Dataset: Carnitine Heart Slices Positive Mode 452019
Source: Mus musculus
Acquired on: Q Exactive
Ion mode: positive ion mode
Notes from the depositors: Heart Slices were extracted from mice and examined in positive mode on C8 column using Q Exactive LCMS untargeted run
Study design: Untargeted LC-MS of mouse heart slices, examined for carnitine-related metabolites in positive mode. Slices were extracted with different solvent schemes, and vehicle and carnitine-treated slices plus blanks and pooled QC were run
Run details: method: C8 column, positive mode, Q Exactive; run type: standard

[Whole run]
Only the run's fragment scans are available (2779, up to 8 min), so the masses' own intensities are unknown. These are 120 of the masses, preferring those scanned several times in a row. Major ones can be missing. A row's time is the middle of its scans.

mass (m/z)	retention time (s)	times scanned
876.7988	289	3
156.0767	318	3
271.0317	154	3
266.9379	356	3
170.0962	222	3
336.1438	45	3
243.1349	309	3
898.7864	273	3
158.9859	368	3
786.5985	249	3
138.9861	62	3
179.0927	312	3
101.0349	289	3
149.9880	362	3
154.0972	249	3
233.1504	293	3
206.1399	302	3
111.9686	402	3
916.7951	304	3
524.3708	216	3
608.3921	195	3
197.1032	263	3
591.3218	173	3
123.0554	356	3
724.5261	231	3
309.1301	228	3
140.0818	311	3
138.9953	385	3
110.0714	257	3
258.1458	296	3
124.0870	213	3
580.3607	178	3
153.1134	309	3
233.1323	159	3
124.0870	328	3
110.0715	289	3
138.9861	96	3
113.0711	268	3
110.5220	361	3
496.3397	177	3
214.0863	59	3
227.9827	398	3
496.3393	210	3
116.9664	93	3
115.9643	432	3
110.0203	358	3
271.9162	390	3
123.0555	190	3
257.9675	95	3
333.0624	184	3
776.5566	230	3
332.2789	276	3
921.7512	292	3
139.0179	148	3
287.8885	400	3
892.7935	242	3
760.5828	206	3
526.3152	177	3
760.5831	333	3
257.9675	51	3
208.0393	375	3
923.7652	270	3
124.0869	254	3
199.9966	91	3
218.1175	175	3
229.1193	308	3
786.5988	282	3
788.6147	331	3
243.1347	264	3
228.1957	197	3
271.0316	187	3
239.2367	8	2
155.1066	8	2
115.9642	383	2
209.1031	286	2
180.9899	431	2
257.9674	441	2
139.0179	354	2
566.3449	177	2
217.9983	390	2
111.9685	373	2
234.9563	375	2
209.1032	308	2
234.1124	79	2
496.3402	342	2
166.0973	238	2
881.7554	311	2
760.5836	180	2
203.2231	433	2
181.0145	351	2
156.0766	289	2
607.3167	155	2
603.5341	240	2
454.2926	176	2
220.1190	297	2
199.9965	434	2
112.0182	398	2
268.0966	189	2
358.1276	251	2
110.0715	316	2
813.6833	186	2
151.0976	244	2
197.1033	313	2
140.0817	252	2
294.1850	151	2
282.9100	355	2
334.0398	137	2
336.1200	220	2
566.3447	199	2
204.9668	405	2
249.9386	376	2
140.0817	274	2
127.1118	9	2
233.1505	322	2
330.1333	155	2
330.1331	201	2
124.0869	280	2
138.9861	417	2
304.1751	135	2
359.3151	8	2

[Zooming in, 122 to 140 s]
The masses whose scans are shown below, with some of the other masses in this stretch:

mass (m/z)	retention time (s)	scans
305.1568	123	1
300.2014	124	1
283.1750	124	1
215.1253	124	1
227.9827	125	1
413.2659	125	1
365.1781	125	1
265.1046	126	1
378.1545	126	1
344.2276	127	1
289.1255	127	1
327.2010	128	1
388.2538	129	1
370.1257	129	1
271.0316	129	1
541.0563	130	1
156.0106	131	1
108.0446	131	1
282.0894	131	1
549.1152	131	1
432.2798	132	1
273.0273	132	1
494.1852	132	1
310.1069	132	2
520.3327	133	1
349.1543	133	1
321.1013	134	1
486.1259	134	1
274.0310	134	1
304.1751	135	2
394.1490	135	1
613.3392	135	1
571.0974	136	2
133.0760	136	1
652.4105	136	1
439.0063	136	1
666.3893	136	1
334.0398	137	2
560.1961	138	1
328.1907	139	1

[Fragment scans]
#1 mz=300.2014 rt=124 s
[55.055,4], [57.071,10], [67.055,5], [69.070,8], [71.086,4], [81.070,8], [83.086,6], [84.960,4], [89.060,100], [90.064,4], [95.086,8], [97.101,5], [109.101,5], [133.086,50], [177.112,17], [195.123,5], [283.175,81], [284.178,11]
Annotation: [M+NH4]+ of C12H26O7: Hexaethylene glycol, OCCOCCOCCOCCOCCOCCO. Class: Organooxygen compounds.
Peaks:
- 57.071 C4H9+
- 67.055 C5H7+
- 69.070 C5H9+
- 81.070 C6H9+
- 83.086 C6H11+
- 89.060 C4H9O2+
- 95.086 C7H11+
- 97.101 C7H13+
- 109.101 C8H13+
- 133.086 C6H13O3+
- 195.123 C8H19O5+
- 283.175 C12H27O7+ (NH3 lost)
Ranked candidates for C12H26O7 [M+NH4]+:
- Hexaethylene glycol, OCCOCCOCCOCCOCCOCCO: 0.90
- not listed: 0.10

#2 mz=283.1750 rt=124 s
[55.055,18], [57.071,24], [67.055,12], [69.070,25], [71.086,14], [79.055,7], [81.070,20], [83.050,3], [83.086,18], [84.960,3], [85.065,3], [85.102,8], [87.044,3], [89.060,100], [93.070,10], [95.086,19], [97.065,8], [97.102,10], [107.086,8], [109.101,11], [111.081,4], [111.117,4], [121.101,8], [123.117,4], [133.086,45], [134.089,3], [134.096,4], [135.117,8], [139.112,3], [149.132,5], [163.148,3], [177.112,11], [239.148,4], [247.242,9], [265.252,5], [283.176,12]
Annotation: Appears at about the same time as scan 1, and the two masses fit one molecule, C12H26O7, as [M+NH4]+ there and [M+H]+ here. Likely Hexaethylene glycol, OCCOCCOCCOCCOCCOCCO (C12H26O7, [M+H]+).
Peaks:
- 55.055 C4H7+
- 57.071 C4H9+
- 67.055 C5H7+
- 69.070 C5H9+
- 71.086 C5H11+
- 79.055 C6H7+
- 81.070 C6H9+
- 83.086 C6H11+
- 85.102 C6H13+
- 89.060 C4H9O2+
- 93.070 C7H9+
- 95.086 C7H11+
- 97.065 C6H9O+
- 97.102 C7H13+
- 107.086 C8H11+
- 109.101 C8H13+
- 111.081 C7H11O+
- 121.101 C9H13+
- 123.117 C9H15+
- 133.086 C6H13O3+
- 135.117 C10H15+
- 149.132 C11H17+
- 177.112 C8H17O4+
- 283.176 C12H27O7+ precursor
Ranked candidates for C12H26O7 [M+H]+:
- Hexaethylene glycol, OCCOCCOCCOCCOCCOCCO: 0.76
- not listed: 0.24

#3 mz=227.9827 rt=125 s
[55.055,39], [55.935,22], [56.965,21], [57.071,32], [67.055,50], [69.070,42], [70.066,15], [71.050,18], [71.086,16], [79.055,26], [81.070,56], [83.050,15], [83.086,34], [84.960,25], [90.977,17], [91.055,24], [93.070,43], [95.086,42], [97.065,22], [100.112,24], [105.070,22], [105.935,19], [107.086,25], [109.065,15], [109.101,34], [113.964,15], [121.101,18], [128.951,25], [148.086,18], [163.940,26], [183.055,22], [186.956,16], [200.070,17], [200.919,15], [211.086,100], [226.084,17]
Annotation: Reads as iron adduct ion (FeC6H8N2O4+). This scan alone may not settle the call.

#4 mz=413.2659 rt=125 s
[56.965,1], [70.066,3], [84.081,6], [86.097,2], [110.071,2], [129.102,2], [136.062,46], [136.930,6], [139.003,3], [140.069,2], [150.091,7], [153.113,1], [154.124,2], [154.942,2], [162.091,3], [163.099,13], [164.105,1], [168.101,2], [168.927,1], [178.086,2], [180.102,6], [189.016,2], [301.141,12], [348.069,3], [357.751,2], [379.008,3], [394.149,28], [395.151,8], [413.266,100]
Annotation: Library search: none. No formula scored well. Fragments with one fitting formula: 110.071 C5H8N3+, 86.097 C5H12N+, 84.081 C5H10N+, 70.066 C4H8N+.

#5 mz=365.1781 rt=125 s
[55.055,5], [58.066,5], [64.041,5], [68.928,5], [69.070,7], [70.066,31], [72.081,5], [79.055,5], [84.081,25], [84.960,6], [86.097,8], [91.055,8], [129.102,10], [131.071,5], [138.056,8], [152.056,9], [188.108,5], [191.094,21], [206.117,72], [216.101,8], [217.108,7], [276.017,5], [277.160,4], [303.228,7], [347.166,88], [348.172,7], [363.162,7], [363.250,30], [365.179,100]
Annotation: Level 4: C21H21FN4O | [M+H]+.
Peaks:
- 55.055 C4H7+
- 58.066 C3H8N+
- 69.070 C5H9+
- 70.066 C4H8N+
- 72.081 C4H10N+
- 84.081 C5H10N+
- 86.097 C5H12N+
- 129.102 C6H13N2O+
- 188.108 C12H14NO+
- 191.094 C9H11N4O+
- 206.117 C10H14N4O+•
- 217.108 C11H13N4O+
- 347.166 C21H20FN4+ (H2O lost)
- 365.179 C21H22FN4O+ precursor

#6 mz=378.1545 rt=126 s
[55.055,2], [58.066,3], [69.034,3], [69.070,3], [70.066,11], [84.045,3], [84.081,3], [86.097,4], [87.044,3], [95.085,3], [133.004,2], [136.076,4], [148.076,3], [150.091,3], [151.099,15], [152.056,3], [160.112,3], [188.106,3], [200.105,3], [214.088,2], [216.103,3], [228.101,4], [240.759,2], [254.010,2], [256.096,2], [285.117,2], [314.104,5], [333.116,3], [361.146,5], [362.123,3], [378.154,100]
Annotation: Tentative composition C19H24NO7+.
Peaks:
- 55.055 C4H7+
- 58.066 C3H8N+
- 69.034 C4H5O+
- 69.070 C5H9+
- 70.066 C4H8N+
- 84.045 C4H6NO+
- 84.081 C5H10N+
- 86.097 C5H12N+
- 87.044 C4H7O2+
- 95.085 C7H11+
- 136.076 C8H10NO+
- 148.076 C9H10NO+
- 150.091 C9H12NO+
- 151.099 C9H13NO+•
- 152.056 C4H10NO5+
- 160.112 C11H14N+
- 214.088 C13H12NO2+
- 216.103 C13H14NO2+
- 256.096 C15H14NO3+
- 314.104 C17H16NO5+
- 362.123 C18H20NO7+ (CH4 lost)
- 378.154 C19H24NO7+ precursor

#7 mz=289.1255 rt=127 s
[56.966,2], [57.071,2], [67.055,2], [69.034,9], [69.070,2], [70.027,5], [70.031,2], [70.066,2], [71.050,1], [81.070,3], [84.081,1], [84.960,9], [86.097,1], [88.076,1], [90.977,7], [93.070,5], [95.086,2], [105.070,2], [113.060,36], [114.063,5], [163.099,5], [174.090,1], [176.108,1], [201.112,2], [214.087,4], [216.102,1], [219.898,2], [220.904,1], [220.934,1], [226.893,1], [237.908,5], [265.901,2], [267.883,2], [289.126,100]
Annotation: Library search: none. No formula scored well. Fragments with one fitting formula: 113.060 C6H9O2+, 105.070 C8H9+, 95.086 C7H11+, 93.070 C7H9+, 81.070 C6H9+, 69.070 C5H9+, 69.034 C4H5O+, 67.055 C5H7+, 57.071 C4H9+.

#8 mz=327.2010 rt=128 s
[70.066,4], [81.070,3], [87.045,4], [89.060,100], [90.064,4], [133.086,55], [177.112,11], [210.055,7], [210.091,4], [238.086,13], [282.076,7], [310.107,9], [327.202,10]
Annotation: [M+H]+ of C14H30O8: heptaethylene glycol, OCCOCCOCCOCCOCCOCCOCCO. Class: Organooxygen compounds.
Peaks:
- 89.060 C4H9O2+
- 133.086 C6H13O3+
- 177.112 C8H17O4+
- 327.202 C14H31O8+ precursor
Ranked candidates for C14H30O8 [M+H]+:
- heptaethylene glycol, OCCOCCOCCOCCOCCOCCOCCO: 0.96
- not listed: 0.04

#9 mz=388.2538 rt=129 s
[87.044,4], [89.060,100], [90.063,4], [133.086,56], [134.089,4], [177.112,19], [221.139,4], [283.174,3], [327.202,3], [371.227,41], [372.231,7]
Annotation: [M+NH4]+ of C16H34O9: Octaethylene glycol, OCCOCCOCCOCCOCCOCCOCCOCCO. Class: Organooxygen compounds.
Peaks:
- 87.044 C4H7O2+
- 89.060 C4H9O2+
- 133.086 C6H13O3+
- 177.112 C8H17O4+
- 371.227 C16H35O9+ (NH3 lost)
Ranked candidates for C16H34O9 [M+NH4]+:
- Octaethylene glycol, OCCOCCOCCOCCOCCOCCOCCOCCO: 0.91
- not listed: 0.09

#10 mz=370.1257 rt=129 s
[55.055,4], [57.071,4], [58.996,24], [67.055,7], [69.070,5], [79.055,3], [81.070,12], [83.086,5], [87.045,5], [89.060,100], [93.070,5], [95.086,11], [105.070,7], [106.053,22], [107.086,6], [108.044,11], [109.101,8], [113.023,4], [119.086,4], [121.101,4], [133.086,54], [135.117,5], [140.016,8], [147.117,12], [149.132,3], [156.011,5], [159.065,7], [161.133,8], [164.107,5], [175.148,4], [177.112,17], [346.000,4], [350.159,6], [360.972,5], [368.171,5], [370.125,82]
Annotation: Tentative composition C18H21NNaO6+.
Peaks:
- 67.055 C5H7+
- 69.070 C5H9+
- 81.070 C6H9+
- 83.086 C6H11+
- 87.045 C4H7O2+
- 89.060 C4H9O2+
- 93.070 C7H9+
- 95.086 C7H11+
- 105.070 C8H9+
- 107.086 C8H11+
- 108.044 C6H6NO+
- 109.101 C8H13+
- 133.086 C6H13O3+
- 135.117 C10H15+
- 147.117 C11H15+
- 159.065 C7H11O4+
- 161.133 C12H17+
- 164.107 C10H14NO+
- 177.112 C8H17O4+
- 370.125 C18H21NNaO6+ precursor

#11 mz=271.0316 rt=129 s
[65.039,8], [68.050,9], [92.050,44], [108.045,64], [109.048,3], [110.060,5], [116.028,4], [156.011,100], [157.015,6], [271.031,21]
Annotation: sulfamethizole, C9H10N4O2S2, [M+H]+, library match (level 2). SMILES c1cc(S(=O)(=O)Nc2nnc(C)s2)ccc1N.
Peaks:
- 65.039 C5H5+
- 92.050 C6H6N+
- 108.045 C6H6NO+
- 110.060 C6H8NO+
- 116.028 C3H6N3S+
- 156.011 C6H6NO2S+
- 271.031 C9H11N4O2S2+ precursor

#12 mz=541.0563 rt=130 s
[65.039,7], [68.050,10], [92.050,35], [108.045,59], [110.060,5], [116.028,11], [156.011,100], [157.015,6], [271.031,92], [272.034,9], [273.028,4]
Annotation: Appears at about the same time as scan 11, and together they fit one molecule, C9H10N4O2S2, as [M+H]+ there and [2M+H]+ here. Going by this scan only: Possibly a dimer of the ion at 271.031. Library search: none. No formula scored well. Fragments with one fitting formula: 108.045 C6H6NO+, 92.050 C6H6N+, 68.050 C4H6N+, 65.039 C5H5+.

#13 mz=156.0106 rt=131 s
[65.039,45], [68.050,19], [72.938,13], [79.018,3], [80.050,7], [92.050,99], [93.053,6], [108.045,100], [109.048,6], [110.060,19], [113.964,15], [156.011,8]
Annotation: Ion formula C6H6NO2S+; adduct and structure open. Class: Benzene and substituted derivatives.
Peaks:
- 65.039 C5H5+ (CHNO2S lost)
- 68.050 C4H6N+ (C2O2S lost)
- 80.050 C5H6N+ (CO2S lost)
- 92.050 C6H6N+ (O2S lost)
- 108.045 C6H6NO+ (OS lost)
- 113.964 C3NO2S+ (C3H6 lost)
- 156.011 C6H6NO2S+ precursor

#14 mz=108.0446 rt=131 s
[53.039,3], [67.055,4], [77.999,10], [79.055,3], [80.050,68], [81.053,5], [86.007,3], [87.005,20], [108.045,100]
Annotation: Ion formula C6H6NO+; adduct and structure open. May be an in-source fragment.
Peaks:
- 80.050 C5H6N+ (CO lost)
- 108.045 C6H6NO+ precursor

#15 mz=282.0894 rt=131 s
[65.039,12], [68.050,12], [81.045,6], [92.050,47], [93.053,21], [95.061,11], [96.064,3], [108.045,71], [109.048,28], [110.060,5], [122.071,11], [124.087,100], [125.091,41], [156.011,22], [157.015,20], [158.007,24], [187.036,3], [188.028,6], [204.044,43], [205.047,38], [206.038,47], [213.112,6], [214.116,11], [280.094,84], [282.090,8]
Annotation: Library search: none. No formula scored well. Neutral losses: C6H6 to 204.044. Fragments with one fitting formula: 124.087 C6H10N3+, 122.071 C6H8N3+, 110.060 C6H8NO+, 108.045 C6H6NO+, 95.061 C5H7N2+, 92.050 C6H6N+, 81.045 C4H5N2+, 68.050 C4H6N+, 65.039 C5H5+.

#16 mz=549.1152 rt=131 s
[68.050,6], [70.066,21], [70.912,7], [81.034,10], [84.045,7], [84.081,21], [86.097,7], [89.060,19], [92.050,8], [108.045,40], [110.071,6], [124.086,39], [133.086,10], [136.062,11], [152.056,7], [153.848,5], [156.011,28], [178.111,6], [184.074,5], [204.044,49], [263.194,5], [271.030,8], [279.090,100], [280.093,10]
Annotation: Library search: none. No formula scored well. Fragments with one fitting formula: 110.071 C5H8N3+, 108.045 C6H6NO+, 92.050 C6H6N+, 89.060 C4H9O2+, 86.097 C5H12N+, 84.081 C5H10N+, 84.045 C4H6NO+, 81.034 C5H5O+, 70.066 C4H8N+, 68.050 C4H6N+.

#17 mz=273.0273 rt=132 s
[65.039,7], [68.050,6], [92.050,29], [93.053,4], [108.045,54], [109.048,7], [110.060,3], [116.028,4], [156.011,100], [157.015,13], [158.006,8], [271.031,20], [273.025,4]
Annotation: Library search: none. No formula scored well. Fragments with one fitting formula: 108.045 C6H6NO+, 92.050 C6H6N+, 68.050 C4H6N+, 65.039 C5H5+.

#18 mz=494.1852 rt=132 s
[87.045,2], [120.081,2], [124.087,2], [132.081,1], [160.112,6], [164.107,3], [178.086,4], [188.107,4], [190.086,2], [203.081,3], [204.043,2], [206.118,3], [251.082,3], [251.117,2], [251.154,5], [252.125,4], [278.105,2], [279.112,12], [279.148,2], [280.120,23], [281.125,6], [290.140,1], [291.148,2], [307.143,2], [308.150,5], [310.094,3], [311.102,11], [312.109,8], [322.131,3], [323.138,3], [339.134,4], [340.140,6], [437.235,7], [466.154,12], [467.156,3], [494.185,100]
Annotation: Tentative composition C25H28N5O4S+.
Peaks:
- 87.045 C4H7O2+
- 120.081 C8H10N+
- 124.087 C6H10N3+
- 132.081 C9H10N+
- 160.112 C11H14N+
- 164.107 C10H14NO+
- 188.107 C12H14NO+
- 190.086 C11H12NO2+
- 203.081 C11H11N2O2+
- 206.118 C12H16NO2+
- 251.117 C8H19N4O3S+
- 252.125 C14H14N5+
- 278.105 C15H12N5O+
- 280.120 C15H14N5O+
- 308.150 C17H18N5O+
- 310.094 C15H12N5O3+
- 311.102 C15H13N5O3+•
- 312.109 C15H14N5O3+
- 322.131 C17H16N5O2+
- 323.138 C17H17N5O2+•
- 339.134 C19H19N2O4+
- 340.140 C17H18N5O3+
- 466.154 C23H24N5O4S+ (C2H4 lost)
- 494.185 C25H28N5O4S+ precursor
Ranked candidates for C25H27N5O4S [M+H]+:
- CCN(CC)c1ccc2cc(Nc3ccc(S(=O)(=O)Nc4nc(C)cc(C)n4)cc3)c(=O)oc2c1 (in silico): 0.11
- not listed: 0.89

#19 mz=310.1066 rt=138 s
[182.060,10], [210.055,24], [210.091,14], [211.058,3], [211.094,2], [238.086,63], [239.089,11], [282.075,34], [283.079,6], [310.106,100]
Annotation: Tentative composition C18H16NO4+.
Peaks:
- 182.060 C12H8NO+
- 210.055 C13H8NO2+
- 238.086 C15H12NO2+ (C3H4O2 lost)
- 310.106 C18H16NO4+ precursor

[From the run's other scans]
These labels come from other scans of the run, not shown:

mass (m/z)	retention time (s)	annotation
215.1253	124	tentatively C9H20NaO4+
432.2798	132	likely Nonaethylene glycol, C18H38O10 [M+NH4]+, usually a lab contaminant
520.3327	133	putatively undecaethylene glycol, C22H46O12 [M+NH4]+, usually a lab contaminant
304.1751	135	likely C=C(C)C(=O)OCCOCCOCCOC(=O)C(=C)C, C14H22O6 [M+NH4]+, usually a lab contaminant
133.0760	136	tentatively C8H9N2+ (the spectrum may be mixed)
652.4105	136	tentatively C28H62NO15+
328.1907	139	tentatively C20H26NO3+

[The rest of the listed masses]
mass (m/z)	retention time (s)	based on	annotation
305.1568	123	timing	probably [M+Na]+ of the molecule that gives 283.1750 (likely Hexaethylene glycol), usually a lab contaminant
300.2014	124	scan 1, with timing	probably [M+NH4]+ of the molecule that gives 283.1750 (likely Hexaethylene glycol), usually a lab contaminant
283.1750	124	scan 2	likely Hexaethylene glycol, C12H26O7 [M+H]+, usually a lab contaminant
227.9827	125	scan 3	probably an iron adduct ion
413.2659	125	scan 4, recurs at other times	unknown (perhaps background, or a peak's tail)
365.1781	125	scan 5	probably C21H21FN4O [M+H]+
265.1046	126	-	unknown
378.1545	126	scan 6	tentatively C19H24NO7+
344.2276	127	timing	probably [M+NH4]+ of the molecule that gives 327.2010 (heptaethylene glycol), usually a lab contaminant
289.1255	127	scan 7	unknown
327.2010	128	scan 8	heptaethylene glycol, C14H30O8 [M+H]+, usually a lab contaminant
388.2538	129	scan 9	Octaethylene glycol, C16H34O9 [M+NH4]+, usually a lab contaminant
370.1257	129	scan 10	tentatively C18H21NNaO6+
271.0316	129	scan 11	putatively sulfamethizole, C9H10N4O2S2 [M+H]+, often an added standard
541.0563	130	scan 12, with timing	probably [2M+H]+ of the molecule that gives 271.0316 (putatively sulfamethizole), often an added standard
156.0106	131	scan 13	C6H6NO2S+
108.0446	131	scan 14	probably C6H6NO+
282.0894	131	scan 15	unknown
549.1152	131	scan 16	unknown
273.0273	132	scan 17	unknown
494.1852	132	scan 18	tentatively C25H28N5O4S+
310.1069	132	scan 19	tentatively C18H16NO4+
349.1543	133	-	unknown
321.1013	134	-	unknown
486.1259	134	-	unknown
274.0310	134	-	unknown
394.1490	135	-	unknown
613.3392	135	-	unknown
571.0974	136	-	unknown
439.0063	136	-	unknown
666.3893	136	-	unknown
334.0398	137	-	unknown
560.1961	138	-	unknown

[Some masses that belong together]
- At 124 s, 3 masses probably come from one molecule, likely Hexaethylene glycol (C12H26O7), usually a lab contaminant: 283.1750 [M+H]+, 305.1568 [M+Na]+ and 300.2014 [M+NH4]+.
- At 128 s, 2 masses probably come from one molecule, heptaethylene glycol (C14H30O8), usually a lab contaminant: 327.2010 [M+H]+ and 344.2276 [M+NH4]+.
- At 129 s, 2 masses probably come from one molecule, putatively sulfamethizole (C9H10N4O2S2), often an added standard: 271.0316 [M+H]+ and 541.0563 [2M+H]+.